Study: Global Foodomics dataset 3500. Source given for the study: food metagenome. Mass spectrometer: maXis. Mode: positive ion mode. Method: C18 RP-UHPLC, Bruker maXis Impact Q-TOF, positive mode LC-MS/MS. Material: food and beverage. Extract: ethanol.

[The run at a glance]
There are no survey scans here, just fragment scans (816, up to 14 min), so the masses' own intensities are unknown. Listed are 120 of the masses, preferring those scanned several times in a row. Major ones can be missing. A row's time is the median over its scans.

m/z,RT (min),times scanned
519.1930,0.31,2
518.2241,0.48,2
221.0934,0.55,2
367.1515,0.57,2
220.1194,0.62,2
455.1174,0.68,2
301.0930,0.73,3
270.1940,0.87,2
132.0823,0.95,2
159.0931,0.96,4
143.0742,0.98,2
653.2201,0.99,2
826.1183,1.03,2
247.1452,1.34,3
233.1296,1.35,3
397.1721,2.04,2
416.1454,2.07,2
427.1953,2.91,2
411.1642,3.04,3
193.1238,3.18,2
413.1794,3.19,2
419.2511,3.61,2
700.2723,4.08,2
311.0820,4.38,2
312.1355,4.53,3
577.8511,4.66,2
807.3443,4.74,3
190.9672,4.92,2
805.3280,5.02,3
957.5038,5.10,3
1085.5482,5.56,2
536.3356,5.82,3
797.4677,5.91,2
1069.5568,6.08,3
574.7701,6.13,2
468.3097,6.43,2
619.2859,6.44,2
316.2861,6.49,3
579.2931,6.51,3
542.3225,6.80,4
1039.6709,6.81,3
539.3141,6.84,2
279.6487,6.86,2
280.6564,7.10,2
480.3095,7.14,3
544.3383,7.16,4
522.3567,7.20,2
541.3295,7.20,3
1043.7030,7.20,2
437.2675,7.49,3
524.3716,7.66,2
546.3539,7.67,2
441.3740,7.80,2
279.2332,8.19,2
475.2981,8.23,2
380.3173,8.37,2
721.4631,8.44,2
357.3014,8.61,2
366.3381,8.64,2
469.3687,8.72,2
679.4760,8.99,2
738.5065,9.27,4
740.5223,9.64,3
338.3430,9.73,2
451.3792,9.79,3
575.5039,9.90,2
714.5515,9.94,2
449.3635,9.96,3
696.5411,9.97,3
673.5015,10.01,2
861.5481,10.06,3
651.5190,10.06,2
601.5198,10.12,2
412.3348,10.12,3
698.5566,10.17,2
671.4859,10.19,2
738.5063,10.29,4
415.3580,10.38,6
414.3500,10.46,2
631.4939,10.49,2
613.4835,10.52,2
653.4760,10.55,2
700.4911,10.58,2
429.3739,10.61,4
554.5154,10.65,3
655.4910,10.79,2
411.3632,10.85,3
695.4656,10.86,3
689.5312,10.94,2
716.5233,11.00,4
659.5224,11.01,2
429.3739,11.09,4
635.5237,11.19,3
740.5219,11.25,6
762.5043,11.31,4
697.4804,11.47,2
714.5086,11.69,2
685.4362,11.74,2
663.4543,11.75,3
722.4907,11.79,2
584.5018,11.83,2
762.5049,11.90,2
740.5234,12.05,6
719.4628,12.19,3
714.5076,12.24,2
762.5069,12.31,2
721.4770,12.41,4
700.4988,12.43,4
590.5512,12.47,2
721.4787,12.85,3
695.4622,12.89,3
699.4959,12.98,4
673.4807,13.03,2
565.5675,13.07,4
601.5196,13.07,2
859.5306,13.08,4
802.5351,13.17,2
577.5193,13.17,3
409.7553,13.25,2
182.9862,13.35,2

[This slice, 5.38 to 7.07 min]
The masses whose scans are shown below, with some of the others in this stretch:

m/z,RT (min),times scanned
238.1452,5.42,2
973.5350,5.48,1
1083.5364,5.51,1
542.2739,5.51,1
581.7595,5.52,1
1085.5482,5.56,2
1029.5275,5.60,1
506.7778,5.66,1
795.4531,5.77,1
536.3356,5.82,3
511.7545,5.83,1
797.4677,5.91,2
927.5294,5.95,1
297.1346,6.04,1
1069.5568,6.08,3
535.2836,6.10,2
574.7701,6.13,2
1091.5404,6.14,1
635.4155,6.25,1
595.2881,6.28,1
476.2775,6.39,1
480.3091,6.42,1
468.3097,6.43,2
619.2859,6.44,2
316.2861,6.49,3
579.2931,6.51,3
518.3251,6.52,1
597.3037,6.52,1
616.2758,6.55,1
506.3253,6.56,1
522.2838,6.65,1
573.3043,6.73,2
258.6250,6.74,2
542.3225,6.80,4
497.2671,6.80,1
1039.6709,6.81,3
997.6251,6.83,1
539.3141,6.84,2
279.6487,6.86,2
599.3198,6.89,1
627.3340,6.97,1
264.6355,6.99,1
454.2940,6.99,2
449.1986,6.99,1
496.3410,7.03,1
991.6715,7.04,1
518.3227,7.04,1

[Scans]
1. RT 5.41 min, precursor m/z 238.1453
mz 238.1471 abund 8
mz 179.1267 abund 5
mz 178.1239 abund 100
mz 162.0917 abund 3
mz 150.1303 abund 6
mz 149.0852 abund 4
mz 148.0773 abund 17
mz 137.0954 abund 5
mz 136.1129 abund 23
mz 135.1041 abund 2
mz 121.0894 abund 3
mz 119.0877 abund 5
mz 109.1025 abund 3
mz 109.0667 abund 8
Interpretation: Ion C13H20NO3+, likely [M+H]+ of C13H19NO3; structure open. Estimated probability 0.86.
Peak assignments: 109.0667 C7H9O+; 136.1129 C9H14N+; 148.0773 C9H10NO+ loss of C4H10O2; 178.1239 C11H16NO+ loss of C2H4O2; 238.1471 C13H20NO3+ (precursor)

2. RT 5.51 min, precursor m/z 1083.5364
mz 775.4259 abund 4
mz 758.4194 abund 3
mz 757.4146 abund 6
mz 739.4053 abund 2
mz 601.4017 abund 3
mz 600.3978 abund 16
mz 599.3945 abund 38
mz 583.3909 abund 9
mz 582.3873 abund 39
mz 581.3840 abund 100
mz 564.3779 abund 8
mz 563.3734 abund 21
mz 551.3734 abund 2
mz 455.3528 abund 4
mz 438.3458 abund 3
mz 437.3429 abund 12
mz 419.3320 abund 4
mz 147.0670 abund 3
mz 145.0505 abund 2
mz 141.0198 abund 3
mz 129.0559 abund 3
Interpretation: Tentative composition C54H83O22+. Much of the strong signal is not assigned to this ion.

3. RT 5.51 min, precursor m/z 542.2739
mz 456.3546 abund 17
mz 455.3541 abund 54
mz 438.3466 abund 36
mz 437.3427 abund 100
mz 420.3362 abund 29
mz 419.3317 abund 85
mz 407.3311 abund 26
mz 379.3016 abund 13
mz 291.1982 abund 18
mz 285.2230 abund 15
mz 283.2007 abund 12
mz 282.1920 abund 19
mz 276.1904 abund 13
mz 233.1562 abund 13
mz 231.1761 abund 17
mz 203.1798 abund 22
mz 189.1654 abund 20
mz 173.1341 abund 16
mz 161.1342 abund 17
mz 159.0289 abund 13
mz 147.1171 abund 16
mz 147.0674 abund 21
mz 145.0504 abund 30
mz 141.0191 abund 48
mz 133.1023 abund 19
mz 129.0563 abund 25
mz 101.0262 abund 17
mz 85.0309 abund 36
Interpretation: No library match. Formula: undetermined. By mass alone: 173.1341 C13H17+, 161.1342 C12H17+, 133.1023 C10H13+, 129.0563 C6H9O3+.

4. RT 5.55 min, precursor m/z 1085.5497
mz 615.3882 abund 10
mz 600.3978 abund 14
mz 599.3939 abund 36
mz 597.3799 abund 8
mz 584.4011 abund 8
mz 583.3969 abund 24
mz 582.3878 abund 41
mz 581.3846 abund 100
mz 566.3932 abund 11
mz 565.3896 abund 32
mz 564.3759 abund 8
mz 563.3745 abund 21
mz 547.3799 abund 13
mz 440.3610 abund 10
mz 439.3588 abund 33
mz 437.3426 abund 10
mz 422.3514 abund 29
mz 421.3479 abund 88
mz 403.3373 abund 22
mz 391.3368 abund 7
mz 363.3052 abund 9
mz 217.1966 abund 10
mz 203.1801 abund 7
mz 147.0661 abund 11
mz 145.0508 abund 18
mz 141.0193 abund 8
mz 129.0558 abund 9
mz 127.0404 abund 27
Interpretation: Tentative composition C54H85O22+. The call may need more than this one scan.

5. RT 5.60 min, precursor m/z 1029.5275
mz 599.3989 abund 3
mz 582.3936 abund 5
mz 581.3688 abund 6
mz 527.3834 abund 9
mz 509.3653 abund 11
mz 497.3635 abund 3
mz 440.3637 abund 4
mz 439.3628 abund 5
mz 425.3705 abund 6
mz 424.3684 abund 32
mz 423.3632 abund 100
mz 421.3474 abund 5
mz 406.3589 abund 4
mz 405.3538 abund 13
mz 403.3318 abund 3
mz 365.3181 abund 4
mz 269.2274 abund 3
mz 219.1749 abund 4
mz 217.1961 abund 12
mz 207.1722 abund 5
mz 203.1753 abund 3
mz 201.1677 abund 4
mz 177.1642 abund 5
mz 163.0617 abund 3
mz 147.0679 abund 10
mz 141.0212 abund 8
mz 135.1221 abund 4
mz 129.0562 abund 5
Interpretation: [M+H]+ of C51H80O21; probably Pisumsaponin I, CC1OC(OC2C(OC3C(OC4CCC5(C)C(CCC6(C)C5CC=C5C7CC(C)(C)CC(OC(=O)CC(=O)O)C7(C)CCC56C)C4(C)CO)OC(C(=O)O)C(O)C3O)OC(CO)C(O)C2O)C(O)C(O)C1O or a near isomer. Estimated probability 0.89. Class: Prenol lipids.
Peak assignments: 129.0562 C6H9O3+; 177.1642 C13H21+; 217.1961 C16H25+; 405.3538 C30H45+; 421.3474 C30H45O+; 423.3632 C30H47O+; 439.3628 C30H47O2+; 509.3653 C33H49O4+

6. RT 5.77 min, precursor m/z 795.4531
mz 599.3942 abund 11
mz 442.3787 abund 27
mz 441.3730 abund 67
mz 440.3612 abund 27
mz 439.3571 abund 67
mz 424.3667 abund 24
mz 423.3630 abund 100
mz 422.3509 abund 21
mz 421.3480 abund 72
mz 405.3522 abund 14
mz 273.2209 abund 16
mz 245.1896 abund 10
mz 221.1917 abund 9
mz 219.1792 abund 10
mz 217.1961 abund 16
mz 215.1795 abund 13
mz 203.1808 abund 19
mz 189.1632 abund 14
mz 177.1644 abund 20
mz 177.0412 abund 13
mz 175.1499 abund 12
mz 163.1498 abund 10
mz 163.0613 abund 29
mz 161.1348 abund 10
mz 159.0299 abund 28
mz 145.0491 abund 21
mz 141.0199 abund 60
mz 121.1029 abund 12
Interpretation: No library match. Formula: undetermined. By mass alone: 163.1498 C12H19+, 161.1348 C12H17+, 121.1029 C9H13+.

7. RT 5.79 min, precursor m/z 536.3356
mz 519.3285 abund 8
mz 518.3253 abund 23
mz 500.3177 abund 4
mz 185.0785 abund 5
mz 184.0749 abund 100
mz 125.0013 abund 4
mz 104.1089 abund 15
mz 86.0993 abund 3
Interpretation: Ion C26H51NO8P+, likely [M+H]+ of C26H50NO8P; structure open. Estimated probability 0.80. Class: Glycerophospholipids.
Peak assignments: 184.0749 C5H15NO4P+; 518.3253 C26H49NO7P+ loss of H2O

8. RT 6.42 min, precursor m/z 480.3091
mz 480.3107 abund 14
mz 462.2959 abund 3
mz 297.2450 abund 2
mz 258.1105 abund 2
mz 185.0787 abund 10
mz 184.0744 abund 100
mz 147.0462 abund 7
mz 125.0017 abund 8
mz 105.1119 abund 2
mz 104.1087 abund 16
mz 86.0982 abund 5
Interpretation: lysophosphatidylcholine; LPC 15:1; C23H46NO7P; [M+H]+.
Peak assignments: 86.0982 C5H12N+; 104.1087 C5H14NO+; 125.0017 C2H6O4P+; 147.0462 C9H7O2+; 184.0744 C5H15NO4P+; 480.3107 C23H47NO7P+ (precursor)

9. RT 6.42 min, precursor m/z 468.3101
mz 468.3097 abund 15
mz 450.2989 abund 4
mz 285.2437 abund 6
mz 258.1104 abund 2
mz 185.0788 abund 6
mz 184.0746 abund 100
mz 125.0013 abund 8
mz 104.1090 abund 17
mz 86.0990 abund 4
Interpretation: Fragments are those of a lysophosphatidylcholine. Mass fits LPC 14:0, C22H46NO7P, as [M+H]+.
Peak assignments: 125.0013 C2H6O4P+; 184.0746 C5H15NO4P+; 285.2437 C17H33O3+; 468.3097 C22H47NO7P+ (precursor)

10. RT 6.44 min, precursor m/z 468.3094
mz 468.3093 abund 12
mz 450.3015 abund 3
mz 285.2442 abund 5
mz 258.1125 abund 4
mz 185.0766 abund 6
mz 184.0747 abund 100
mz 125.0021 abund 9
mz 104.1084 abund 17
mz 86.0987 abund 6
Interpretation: lysophosphatidylcholine; LPC 14:0; C22H46NO7P; [M+H]+. The spectrum gives chain length, not branching or attachment site.
Peak assignments: 104.1084 C5H14NO+; 184.0747 C5H15NO4P+; 285.2442 C17H33O3+; 468.3093 C22H47NO7P+ (precursor)

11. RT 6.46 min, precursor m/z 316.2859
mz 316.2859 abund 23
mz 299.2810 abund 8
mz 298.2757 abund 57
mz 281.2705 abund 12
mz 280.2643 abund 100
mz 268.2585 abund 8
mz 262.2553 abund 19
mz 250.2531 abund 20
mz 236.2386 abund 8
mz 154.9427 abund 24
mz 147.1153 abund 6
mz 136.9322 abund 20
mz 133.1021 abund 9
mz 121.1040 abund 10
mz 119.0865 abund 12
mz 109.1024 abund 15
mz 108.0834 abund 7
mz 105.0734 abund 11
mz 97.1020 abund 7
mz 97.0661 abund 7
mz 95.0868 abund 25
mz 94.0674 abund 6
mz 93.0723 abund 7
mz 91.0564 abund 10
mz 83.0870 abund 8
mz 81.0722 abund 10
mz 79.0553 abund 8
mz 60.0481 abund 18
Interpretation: Ion formula C18H38NO3+; adduct and structure open. Estimated probability 0.97.
Peak assignments: 79.0553 C6H7+; 83.0870 C6H11+; 95.0868 C7H11+; 97.0661 C6H9O+; 97.1020 C7H13+; 109.1024 C8H13+; 119.0865 C9H11+; 133.1021 C10H13+; 236.2386 C16H30N+; 262.2553 C18H32N+ loss of 3 H2O; 280.2643 C18H34NO+ loss of 2 H2O; 298.2757 C18H36NO2+ loss of H2O; 316.2859 C18H38NO3+ (precursor)

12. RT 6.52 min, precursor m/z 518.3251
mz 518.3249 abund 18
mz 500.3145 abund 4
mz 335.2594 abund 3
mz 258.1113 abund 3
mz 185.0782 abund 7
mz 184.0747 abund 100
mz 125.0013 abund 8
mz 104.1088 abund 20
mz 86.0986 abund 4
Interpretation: Fragments are those of a lysophosphatidylcholine. Mass fits LPC 18:3, C26H48NO7P, as [M+H]+.
Peak assignments: 104.1088 C5H14NO+; 125.0013 C2H6O4P+; 184.0747 C5H15NO4P+; 500.3145 C26H47NO6P+ loss of H2O; 518.3249 C26H49NO7P+ (precursor)

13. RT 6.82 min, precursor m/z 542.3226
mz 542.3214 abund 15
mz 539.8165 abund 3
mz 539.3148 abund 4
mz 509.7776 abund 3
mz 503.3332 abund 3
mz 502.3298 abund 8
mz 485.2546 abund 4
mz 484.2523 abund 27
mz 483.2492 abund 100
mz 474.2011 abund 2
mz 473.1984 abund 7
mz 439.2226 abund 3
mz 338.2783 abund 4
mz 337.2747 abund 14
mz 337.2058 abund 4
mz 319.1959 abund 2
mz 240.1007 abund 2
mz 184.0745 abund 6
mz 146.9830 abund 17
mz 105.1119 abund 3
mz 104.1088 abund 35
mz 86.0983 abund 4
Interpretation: Ion C26H50NNaO7P+, likely [M+Na]+ of C26H50NO7P; structure open. Estimated probability 0.98. Class: Glycerophospholipids.
Peak assignments: 104.1088 C5H14NO+; 146.9830 C2H5NaO4P+; 483.2492 C23H41NaO7P+ loss of C3H9N

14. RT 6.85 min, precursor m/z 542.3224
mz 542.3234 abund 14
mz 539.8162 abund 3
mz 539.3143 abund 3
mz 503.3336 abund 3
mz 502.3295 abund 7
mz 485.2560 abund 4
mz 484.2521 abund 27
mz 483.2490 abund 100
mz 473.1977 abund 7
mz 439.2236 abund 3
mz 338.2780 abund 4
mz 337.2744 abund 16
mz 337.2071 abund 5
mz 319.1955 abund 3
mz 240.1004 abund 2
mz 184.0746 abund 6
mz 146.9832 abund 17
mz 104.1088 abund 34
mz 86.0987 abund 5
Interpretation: Ion C26H50NNaO7P+, likely [M+Na]+ of C26H50NO7P; structure open. Estimated probability 0.99. Class: Glycerophospholipids.
Peak assignments: 104.1088 C5H14NO+; 146.9832 C2H5NaO4P+; 483.2490 C23H41NaO7P+ loss of C3H9N

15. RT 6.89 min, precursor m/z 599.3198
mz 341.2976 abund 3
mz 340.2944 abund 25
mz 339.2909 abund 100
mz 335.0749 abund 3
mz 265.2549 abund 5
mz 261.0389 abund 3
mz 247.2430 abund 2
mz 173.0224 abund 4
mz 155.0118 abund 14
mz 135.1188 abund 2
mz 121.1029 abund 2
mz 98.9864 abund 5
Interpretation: Ion C27H52O12P+, likely [M+H]+ of C27H51O12P; structure open. Estimated probability 0.99. Class: Glycerophospholipids.
Peak assignments: 155.0118 C3H8O5P+; 173.0224 C3H10O6P+; 265.2549 C18H33O+; 339.2909 C21H39O3+

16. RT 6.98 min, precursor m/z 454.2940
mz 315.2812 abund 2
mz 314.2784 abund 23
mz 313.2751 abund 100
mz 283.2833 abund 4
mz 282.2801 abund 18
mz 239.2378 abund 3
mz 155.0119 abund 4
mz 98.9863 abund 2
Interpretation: Fragments are those of a lysophosphatidylethanolamine. Mass fits LPE 16:0, C21H44NO7P, as [M+H]+.
Peak assignments: 282.2801 C18H36NO+; 313.2751 C19H37O3+

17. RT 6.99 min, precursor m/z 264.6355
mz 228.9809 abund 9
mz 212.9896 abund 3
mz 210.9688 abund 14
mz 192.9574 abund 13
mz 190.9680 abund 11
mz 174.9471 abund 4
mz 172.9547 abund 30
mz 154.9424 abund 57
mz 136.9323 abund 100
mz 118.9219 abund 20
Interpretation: Reads as inorganic or metal-containing ion. Estimated probability 0.80.

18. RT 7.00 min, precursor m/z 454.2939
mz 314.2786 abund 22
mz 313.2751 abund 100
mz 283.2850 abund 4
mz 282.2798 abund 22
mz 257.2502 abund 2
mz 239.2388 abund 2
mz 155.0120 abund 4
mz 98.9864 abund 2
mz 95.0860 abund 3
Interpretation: Lipid: LPE 16:0 (C21H44NO7P, [M+H]+).
Peak assignments: 155.0120 C3H8O5P+; 282.2798 C18H36NO+; 313.2751 C19H37O3+

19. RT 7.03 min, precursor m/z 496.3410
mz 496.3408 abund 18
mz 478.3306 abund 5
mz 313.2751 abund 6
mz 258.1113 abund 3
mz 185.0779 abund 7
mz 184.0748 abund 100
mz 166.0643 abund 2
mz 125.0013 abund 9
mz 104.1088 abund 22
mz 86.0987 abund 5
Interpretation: Lipid: LPC 16:0 (C24H50NO7P, [M+H]+).
Peak assignments: 104.1088 C5H14NO+; 125.0013 C2H6O4P+; 184.0748 C5H15NO4P+; 313.2751 C19H37O3+; 478.3306 C24H49NO6P+ loss of H2O; 496.3408 C24H51NO7P+ (precursor)

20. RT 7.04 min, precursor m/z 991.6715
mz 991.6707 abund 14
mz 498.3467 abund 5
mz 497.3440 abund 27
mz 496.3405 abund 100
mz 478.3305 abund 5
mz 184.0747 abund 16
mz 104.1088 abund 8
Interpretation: Comes out with scan 19, and together they fit one molecule, C24H50NO7P, as [M+H]+ there and [2M+H]+ here. So this ion is probably C48H101N2O14P2+.
Peak assignments: 104.1088 C5H14NO+; 184.0747 C5H15NO4P+; 478.3305 C24H49NO6P+; 991.6707 C48H101N2O14P2+ (precursor)

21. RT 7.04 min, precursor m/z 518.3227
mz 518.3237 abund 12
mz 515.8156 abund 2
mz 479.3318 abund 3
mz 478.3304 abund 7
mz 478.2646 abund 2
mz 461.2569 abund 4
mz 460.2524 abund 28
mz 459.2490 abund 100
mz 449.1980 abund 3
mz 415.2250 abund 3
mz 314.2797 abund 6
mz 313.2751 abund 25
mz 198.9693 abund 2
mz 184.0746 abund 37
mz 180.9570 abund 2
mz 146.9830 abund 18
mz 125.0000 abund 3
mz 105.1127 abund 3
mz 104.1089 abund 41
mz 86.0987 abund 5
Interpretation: Appears at about the same time as scan 19, and together they fit one molecule, C24H50NO7P, as [M+H]+ there and [M+Na]+ here. Lipid LPC 16:0 (C24H50NO7P, [M+Na]+); chains and positions are not fixed. Estimated probability 0.95.
Peak assignments: 146.9830 C2H5NaO4P+; 313.2751 C19H37O3+; 459.2490 C21H41NaO7P+ loss of C3H9N; 518.3237 C24H50NNaO7P+ (precursor)

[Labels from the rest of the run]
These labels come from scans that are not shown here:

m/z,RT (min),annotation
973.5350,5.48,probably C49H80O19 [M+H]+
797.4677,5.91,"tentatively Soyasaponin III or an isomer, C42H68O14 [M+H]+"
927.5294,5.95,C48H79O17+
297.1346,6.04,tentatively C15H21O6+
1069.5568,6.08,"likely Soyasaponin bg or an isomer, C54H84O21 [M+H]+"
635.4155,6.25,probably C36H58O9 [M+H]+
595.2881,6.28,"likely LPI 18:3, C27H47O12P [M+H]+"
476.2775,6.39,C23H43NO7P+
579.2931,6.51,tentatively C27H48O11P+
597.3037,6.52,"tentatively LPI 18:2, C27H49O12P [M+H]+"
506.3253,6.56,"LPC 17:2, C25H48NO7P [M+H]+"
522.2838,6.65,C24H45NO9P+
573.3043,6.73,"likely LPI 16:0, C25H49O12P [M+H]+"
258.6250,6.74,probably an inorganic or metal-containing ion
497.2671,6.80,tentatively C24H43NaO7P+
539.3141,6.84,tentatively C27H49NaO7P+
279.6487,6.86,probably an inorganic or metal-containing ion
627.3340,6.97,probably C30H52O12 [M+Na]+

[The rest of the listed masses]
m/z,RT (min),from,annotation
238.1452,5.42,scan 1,probably C13H19NO3 [M+H]+
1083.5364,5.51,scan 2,tentatively C54H83O22+ (the spectrum may be mixed)
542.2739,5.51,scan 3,not assigned
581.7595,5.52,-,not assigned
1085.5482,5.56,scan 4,tentatively C54H85O22+
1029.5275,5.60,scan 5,"likely Pisumsaponin I or an isomer, C51H80O21 [M+H]+"
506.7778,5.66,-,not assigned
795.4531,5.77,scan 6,not assigned
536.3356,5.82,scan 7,probably C26H50NO8P [M+H]+
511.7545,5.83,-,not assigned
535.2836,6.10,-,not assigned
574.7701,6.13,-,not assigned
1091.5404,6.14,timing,probably [M+Na]+ of the molecule that gives 1069.5568 (likely Soyasaponin bg or an isomer)
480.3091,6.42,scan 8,"LPC 15:1, C23H46NO7P [M+H]+"
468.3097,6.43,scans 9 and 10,"LPC 14:0, C22H46NO7P [M+H]+"
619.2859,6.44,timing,probably [M+Na]+ of the molecule that gives 597.3037 (tentatively LPI 18:2)
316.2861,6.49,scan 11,C18H38NO3+
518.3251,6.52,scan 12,"LPC 18:3, C26H48NO7P [M+H]+"
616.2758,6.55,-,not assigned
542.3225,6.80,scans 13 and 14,probably C26H50NO7P [M+Na]+
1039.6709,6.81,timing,probably [2M+H]+ of the molecule that gives 542.3225 (C26H50NO7P)
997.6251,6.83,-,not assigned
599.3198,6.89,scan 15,probably C27H51O12P [M+H]+
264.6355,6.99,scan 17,probably an inorganic or metal-containing ion
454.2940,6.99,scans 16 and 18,"LPE 16:0, C21H44NO7P [M+H]+"
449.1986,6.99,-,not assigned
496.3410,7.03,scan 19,"LPC 16:0, C24H50NO7P [M+H]+"
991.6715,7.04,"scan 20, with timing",probably [2M+H]+ of the molecule that gives 496.3410 (LPC 16:0)
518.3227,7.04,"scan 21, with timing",probably [M+Na]+ of the molecule that gives 496.3410 (LPC 16:0)

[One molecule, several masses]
- At 6.08 min, 2 masses probably come from one molecule, likely Soyasaponin bg or an isomer (C54H84O21): 1069.5568 [M+H]+ and 1091.5404 [M+Na]+.
- At 6.52 min, 2 masses probably come from one molecule, tentatively LPI 18:2 (C27H49O12P): 597.3037 [M+H]+ and 619.2859 [M+Na]+.
- At 6.80 min, 2 masses probably come from one molecule, C26H50NO7P: 542.3225 [M+Na]+ and 1039.6709 [2M+H]+.
- At 7.03 min, 3 masses probably come from one molecule, LPC 16:0 (C24H50NO7P): 496.3410 [M+H]+, 518.3227 [M+Na]+ and 991.6715 [2M+H]+.